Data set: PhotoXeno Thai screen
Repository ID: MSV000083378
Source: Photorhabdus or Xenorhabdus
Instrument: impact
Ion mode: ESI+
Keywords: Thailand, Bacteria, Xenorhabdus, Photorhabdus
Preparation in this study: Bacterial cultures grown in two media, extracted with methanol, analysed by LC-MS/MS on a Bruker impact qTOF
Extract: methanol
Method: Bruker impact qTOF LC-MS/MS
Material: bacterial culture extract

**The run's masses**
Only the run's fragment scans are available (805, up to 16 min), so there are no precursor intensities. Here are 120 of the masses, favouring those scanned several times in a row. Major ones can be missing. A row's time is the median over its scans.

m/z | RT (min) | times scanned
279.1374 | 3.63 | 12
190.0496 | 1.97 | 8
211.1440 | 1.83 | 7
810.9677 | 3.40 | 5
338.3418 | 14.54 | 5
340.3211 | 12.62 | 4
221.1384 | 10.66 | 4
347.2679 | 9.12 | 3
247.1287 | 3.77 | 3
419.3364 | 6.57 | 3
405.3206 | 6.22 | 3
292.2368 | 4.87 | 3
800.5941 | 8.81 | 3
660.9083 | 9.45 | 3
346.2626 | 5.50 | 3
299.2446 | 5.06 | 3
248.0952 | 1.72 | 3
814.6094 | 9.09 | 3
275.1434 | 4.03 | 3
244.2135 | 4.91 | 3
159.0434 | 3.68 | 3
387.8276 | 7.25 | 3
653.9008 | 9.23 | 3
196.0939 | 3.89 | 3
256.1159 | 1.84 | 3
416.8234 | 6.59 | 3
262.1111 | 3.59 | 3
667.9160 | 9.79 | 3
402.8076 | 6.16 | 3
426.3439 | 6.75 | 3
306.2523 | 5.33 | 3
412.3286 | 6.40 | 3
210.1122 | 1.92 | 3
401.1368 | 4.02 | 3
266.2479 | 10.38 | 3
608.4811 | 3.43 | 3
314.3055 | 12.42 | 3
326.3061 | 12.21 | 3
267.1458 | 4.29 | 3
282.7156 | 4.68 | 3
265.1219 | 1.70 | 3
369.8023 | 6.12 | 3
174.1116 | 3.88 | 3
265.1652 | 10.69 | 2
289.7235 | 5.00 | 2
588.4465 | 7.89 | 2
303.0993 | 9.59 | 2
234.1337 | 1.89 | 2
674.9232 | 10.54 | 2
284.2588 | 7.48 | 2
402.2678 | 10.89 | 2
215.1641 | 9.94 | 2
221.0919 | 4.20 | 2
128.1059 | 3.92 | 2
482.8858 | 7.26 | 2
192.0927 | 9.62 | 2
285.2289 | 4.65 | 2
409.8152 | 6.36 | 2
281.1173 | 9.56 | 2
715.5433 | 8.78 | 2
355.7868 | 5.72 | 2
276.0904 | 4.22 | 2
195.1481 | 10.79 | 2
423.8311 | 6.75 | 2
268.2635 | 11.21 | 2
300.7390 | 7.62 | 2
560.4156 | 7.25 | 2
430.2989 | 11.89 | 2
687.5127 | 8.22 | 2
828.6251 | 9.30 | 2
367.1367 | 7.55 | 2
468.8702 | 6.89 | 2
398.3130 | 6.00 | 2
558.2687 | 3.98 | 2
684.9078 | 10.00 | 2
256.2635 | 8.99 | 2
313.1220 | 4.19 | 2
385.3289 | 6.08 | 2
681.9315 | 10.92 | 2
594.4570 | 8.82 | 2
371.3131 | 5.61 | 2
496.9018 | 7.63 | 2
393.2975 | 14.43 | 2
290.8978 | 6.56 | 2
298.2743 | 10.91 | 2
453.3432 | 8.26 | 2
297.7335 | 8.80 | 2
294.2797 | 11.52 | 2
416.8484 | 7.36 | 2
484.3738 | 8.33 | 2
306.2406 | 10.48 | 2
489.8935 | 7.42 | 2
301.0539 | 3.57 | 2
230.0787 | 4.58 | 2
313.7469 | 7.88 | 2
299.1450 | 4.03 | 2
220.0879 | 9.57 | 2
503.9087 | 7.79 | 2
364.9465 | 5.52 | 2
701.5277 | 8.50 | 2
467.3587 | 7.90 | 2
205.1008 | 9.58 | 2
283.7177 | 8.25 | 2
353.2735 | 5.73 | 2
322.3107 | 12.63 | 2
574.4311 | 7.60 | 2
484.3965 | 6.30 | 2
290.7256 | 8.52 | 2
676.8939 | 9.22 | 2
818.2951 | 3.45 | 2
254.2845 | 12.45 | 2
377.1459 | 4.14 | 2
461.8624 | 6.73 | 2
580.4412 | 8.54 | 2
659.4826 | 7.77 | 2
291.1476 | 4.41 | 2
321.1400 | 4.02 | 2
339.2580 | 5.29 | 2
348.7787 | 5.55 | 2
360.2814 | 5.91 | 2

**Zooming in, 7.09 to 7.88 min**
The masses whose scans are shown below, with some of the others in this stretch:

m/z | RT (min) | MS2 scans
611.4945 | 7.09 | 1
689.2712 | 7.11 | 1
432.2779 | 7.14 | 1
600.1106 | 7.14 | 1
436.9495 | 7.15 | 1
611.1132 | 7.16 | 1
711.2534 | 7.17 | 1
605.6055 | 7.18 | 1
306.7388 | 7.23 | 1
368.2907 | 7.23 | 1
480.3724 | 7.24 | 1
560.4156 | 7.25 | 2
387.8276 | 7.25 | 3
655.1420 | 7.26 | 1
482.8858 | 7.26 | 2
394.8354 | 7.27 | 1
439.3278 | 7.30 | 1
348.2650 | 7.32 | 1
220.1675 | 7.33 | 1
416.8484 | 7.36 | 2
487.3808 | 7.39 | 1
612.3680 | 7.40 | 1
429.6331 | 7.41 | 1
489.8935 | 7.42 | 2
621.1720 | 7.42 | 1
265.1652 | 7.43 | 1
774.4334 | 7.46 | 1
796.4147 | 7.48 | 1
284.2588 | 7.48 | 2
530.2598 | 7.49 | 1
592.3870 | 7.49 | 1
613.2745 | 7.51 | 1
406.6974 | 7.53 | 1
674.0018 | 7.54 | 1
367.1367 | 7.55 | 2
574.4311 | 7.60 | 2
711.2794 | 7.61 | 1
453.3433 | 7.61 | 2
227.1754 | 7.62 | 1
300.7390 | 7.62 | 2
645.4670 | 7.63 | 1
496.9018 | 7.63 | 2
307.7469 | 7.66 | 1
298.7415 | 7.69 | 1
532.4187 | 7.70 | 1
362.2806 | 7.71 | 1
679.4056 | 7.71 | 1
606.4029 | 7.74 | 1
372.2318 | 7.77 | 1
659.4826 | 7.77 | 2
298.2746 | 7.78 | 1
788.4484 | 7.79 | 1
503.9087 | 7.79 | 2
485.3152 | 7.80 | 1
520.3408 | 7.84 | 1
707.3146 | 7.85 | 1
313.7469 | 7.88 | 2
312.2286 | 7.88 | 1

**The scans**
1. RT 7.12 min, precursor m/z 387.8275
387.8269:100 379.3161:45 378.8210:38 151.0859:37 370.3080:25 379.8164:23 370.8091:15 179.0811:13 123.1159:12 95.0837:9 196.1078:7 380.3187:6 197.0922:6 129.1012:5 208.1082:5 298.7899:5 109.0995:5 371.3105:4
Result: Unknown.

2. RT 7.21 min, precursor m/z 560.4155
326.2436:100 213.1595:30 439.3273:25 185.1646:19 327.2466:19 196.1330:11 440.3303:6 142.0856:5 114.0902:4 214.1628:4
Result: Tentatively CNC(C(=O)NC(C(=O)N(C)C(C(=O)N(C)C(C(=O)NCCc1ccccc1)C(C)C)C(C)C)C(C)C)C(C)C or a related isomer (C31H53N5O4, [M+H]+). Likely class: Carboxylic acids and derivatives.
Peaks: m/z 142.0856 C7H12NO2+ | m/z 185.1646 C10H21N2O+ | m/z 196.1330 C11H18NO2+ | m/z 213.1595 C11H21N2O2+

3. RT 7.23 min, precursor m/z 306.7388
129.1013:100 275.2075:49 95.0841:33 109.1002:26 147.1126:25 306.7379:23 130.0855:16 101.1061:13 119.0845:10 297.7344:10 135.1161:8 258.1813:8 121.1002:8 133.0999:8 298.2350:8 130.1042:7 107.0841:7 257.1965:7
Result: Small ions: 101.1061 C5H13N2+.

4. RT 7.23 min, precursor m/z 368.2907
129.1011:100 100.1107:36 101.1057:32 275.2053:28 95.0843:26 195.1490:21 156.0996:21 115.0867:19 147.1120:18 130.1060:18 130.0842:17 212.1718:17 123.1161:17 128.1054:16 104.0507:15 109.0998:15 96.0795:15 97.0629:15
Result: Small ions: 115.0867 C5H11N2O+, 101.1057 C5H13N2+, 100.1107 C6H14N+.

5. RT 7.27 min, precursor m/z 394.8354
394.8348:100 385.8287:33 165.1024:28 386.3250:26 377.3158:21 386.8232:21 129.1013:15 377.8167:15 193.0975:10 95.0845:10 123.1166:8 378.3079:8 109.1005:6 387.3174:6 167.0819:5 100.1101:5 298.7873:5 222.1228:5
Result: Small ions: 123.1166 C9H15+, 100.1101 C6H14N+.

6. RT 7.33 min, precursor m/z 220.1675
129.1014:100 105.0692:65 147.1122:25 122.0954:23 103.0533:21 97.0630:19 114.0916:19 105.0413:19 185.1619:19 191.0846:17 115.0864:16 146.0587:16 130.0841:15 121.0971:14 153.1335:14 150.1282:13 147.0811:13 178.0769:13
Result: Small ions: 150.1282 C10H16N+, 115.0864 C5H11N2O+.

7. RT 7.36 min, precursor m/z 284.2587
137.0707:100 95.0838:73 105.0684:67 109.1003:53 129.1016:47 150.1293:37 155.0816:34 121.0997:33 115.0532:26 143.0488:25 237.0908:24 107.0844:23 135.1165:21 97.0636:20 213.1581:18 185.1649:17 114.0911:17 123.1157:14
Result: No confident match or formula.

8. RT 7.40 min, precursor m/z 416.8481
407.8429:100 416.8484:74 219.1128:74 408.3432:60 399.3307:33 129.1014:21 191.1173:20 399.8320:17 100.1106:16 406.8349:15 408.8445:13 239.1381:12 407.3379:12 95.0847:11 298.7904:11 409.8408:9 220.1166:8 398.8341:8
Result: Small ions: 100.1106 C6H14N+.

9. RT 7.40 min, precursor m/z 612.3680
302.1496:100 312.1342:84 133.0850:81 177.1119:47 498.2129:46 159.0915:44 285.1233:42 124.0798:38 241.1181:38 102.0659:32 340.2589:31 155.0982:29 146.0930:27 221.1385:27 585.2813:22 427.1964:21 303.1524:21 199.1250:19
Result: No annotation.

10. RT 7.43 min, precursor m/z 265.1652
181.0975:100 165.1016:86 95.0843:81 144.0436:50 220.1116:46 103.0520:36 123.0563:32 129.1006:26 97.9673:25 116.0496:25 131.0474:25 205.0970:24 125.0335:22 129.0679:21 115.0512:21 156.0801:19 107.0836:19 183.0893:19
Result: Ranked ion formulas (unconfirmed): C13H21N4O2+, score 0.16.

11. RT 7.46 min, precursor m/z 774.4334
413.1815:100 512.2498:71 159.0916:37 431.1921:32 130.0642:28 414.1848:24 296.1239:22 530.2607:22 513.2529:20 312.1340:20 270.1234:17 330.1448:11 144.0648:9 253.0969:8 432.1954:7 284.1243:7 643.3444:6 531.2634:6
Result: Likely formula C38H59N7O10 ([M+H]+, ion C38H60N7O10+).
Peaks: m/z 130.0642 C9H8N+ | m/z 144.0648 C6H10NO3+ | m/z 159.0916 C10H11N2+ | m/z 530.2607 C26H36N5O7+

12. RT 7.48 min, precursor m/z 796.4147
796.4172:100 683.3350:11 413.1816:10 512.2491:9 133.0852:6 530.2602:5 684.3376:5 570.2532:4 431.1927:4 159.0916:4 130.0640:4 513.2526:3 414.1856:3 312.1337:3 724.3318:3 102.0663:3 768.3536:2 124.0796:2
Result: Appears at about the same time as scan 11, and together they fit one molecule, C38H59N7O10, as [M+H]+ there and [M+Na]+ here. The ion is then C38H59N7NaO10+.
Peaks: m/z 102.0663 C3H8N3O+ | m/z 130.0640 C9H8N+ | m/z 159.0916 C10H11N2+ | m/z 724.3318 C33H47N7NaO10+ (loss of C5H12) | m/z 796.4172 precursor

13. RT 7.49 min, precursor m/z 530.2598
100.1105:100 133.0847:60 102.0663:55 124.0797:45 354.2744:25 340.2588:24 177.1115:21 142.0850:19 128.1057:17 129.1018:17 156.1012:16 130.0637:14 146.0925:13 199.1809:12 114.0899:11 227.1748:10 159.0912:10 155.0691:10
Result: Small ions: 100.1105 C6H14N+.

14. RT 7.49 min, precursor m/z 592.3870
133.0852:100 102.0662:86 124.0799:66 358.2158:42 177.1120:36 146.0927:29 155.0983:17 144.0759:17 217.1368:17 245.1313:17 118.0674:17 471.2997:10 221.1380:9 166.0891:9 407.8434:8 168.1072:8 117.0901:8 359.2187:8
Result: Likely formula C31H53N5O4S ([M+H]+, ion C31H54N5O4S+). Likely class: Carboxylic acids and derivatives. This scan alone may not settle the call.
Peaks: m/z 102.0662 C3H8N3O+ | m/z 117.0901 C6H13O2+ | m/z 118.0674 C5H12NS+ | m/z 144.0759 C5H10N3O2+ | m/z 166.0891 C6H16NO2S+ | m/z 217.1368 C10H21N2OS+

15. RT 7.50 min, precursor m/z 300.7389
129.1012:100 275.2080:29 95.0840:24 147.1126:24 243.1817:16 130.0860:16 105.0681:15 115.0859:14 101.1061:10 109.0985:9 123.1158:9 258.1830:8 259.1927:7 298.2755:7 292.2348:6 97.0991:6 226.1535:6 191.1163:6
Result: Small ions: 97.0991 C7H13+.

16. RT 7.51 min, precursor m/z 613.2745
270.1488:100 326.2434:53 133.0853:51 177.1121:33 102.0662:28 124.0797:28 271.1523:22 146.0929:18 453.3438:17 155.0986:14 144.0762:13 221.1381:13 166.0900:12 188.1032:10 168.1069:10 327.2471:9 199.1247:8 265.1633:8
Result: Likely formula C33H36N6O6 ([M+H]+, ion C33H37N6O6+). This scan alone may not settle the call.
Peaks: m/z 102.0662 C3H8N3O+ | m/z 144.0762 C5H10N3O2+ | m/z 270.1488 C17H20NO2+

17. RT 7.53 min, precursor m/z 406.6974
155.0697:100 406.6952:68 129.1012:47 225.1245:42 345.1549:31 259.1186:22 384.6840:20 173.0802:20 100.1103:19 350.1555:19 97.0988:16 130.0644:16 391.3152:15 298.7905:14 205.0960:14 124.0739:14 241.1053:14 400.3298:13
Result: Small ions: 100.1103 C6H14N+, 97.0988 C7H13+.

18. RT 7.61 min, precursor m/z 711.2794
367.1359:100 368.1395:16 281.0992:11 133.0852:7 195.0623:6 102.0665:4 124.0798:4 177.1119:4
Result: Tentative composition C32H48NaO16+.
Peaks: m/z 133.0852 C6H13O3+

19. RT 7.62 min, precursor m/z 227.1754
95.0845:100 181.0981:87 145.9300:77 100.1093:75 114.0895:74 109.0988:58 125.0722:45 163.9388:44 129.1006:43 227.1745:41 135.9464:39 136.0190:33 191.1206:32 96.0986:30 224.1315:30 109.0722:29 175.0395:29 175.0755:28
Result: Possibly a dimer of the ion at 114.0895.

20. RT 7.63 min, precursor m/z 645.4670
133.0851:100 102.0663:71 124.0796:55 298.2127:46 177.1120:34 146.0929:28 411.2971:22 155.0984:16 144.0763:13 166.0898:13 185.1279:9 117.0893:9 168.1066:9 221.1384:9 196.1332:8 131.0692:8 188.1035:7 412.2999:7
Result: Likely formula C35H60N6O5 ([M+H]+, ion C35H61N6O5+).
Peaks: m/z 102.0663 C3H8N3O+ | m/z 131.0692 C6H11O3+ | m/z 144.0763 C5H10N3O2+ | m/z 185.1279 C9H17N2O2+ | m/z 196.1332 C11H18NO2+
Candidates for C35H60N6O5 [M+H]+, with the chance of each: CNC(C)C(=O)NC(C(=O)N(C)C(C(=O)N(C)C(C(=O)N(C)C(C(=O)NCCc1ccccc1)C(C)C)C(C)C)C(C)C)C(C)C (in silico), p=0.14 | something else, p=0.86

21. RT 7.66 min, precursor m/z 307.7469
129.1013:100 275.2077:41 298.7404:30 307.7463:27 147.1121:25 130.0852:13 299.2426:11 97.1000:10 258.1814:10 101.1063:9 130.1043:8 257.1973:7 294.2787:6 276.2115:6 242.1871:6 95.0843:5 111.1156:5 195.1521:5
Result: Small ions: 101.1063 C5H13N2+, 97.1000 C7H13+.

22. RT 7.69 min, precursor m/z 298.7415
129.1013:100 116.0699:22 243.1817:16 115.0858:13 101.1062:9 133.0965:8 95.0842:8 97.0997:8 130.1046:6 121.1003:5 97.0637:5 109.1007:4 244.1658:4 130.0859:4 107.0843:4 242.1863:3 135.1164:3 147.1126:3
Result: Small ions: 97.0997 C7H13+.

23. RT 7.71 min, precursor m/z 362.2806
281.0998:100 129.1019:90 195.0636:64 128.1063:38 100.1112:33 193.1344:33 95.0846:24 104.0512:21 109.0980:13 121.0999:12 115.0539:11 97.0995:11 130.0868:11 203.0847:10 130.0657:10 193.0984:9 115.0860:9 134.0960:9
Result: Small ions: 115.0860 C5H11N2O+, 100.1112 C6H14N+, 97.0995 C7H13+.

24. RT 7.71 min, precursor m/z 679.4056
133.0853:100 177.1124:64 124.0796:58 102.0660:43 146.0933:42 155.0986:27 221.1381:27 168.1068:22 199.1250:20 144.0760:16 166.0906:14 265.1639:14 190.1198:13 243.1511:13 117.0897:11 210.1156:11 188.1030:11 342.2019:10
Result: [M+H]+ of C30H62O16; probably HO-PEG15-OH, OCCOCCOCCOCCOCCOCCOCCOCCOCCOCCOCCOCCOCCOCCOCCO or a near isomer.
Peaks: m/z 117.0897 C6H13O2+ | m/z 133.0853 C6H13O3+ | m/z 177.1124 C8H17O4+ | m/z 221.1381 C10H21O5+ | m/z 265.1639 C12H25O6+
Candidates for C30H62O16 [M+H]+, with the chance of each: HO-PEG15-OH, OCCOCCOCCOCCOCCOCCOCCOCCOCCOCCOCCOCCOCCOCCOCCO, p=0.50 | something else, p=0.50

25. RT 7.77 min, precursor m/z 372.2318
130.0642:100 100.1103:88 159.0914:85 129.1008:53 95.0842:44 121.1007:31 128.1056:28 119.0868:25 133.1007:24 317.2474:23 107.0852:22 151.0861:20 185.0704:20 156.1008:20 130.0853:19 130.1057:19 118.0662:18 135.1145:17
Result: Small ions: 100.1103 C6H14N+.

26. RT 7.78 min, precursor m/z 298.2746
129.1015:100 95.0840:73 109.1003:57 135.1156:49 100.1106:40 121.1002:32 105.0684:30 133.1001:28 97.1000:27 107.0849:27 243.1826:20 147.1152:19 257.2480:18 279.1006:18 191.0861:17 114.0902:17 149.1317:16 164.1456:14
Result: Tentative composition C18H36NO2+. This scan alone may not settle the call.
Peaks: m/z 95.0840 C7H11+ | m/z 97.1000 C7H13+ | m/z 100.1106 C6H14N+ | m/z 105.0684 C8H9+ | m/z 107.0849 C8H11+ | m/z 109.1003 C8H13+ | m/z 114.0902 C6H12NO+ | m/z 121.1002 C9H13+ | m/z 133.1001 C10H13+ | m/z 135.1156 C10H15+ | m/z 147.1152 C11H15+ | m/z 149.1317 C11H17+ | m/z 257.2480 C16H33O2+ (loss of C2H3N)

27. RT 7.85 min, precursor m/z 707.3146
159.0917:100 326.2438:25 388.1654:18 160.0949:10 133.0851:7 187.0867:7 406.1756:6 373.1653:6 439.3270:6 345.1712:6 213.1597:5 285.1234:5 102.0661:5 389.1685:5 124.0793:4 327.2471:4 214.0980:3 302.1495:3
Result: Likely formula C39H42N6O7 ([M+H]+, ion C39H43N6O7+).
Peaks: m/z 102.0661 C3H8N3O+ | m/z 159.0917 C10H11N2+ | m/z 187.0867 C11H11N2O+ | m/z 213.1597 C11H21N2O2+

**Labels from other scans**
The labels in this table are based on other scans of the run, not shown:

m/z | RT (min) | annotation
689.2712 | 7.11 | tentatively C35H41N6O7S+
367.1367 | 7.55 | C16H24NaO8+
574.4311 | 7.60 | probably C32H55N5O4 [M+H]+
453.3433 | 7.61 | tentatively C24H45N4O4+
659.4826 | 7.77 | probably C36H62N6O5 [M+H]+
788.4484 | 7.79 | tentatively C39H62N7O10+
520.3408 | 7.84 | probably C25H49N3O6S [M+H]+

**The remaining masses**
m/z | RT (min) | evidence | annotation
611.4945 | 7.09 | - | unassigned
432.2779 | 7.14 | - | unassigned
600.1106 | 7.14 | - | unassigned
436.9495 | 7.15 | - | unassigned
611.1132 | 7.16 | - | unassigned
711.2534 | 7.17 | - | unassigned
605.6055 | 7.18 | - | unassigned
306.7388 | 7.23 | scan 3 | unassigned
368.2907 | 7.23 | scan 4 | unassigned
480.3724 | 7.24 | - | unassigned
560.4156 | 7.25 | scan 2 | tentatively CNC(C(=O)NC(C(=O)N(C)C(C(=O)N(C)C(C(=O)NCCc1ccccc1)C(C)C)C(C)C)C(C)C)C(C)C or an isomer, C31H53N5O4 [M+H]+
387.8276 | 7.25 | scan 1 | unassigned
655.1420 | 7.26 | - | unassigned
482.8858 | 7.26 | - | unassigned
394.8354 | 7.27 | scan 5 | unassigned
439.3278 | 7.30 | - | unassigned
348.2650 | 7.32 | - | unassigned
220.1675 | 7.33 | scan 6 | unassigned
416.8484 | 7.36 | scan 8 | unassigned
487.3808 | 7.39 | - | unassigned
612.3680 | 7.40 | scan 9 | unassigned
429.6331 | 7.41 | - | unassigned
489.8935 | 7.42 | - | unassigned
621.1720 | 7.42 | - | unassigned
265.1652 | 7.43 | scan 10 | unassigned
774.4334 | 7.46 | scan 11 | probably C38H59N7O10 [M+H]+
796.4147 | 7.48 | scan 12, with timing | probably [M+Na]+ of the molecule that gives 774.4334 (C38H59N7O10)
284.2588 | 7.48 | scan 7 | unassigned
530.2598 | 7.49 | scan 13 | unassigned
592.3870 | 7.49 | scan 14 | probably C31H53N5O4S [M+H]+
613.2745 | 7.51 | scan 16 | probably C33H36N6O6 [M+H]+
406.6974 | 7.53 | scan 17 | unassigned
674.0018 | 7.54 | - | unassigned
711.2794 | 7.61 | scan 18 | tentatively C32H48NaO16+
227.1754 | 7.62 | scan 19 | unassigned
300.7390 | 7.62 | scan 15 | unassigned
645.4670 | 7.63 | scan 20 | probably C35H60N6O5 [M+H]+
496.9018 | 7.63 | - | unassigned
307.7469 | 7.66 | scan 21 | unassigned
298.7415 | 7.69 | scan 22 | unassigned
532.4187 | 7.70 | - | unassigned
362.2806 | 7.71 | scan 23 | unassigned
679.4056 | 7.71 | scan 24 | likely HO-PEG15-OH or an isomer, C30H62O16 [M+H]+, usually a lab contaminant
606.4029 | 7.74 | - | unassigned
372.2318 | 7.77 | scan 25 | unassigned
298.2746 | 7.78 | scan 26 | tentatively C18H36NO2+
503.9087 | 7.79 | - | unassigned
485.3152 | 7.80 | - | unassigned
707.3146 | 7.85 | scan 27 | probably C39H42N6O7 [M+H]+
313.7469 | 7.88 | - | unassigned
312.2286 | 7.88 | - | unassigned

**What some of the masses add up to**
- At 7.46 min, 2 masses probably come from one molecule, C38H59N7O10: 774.4334 [M+H]+ and 796.4147 [M+Na]+.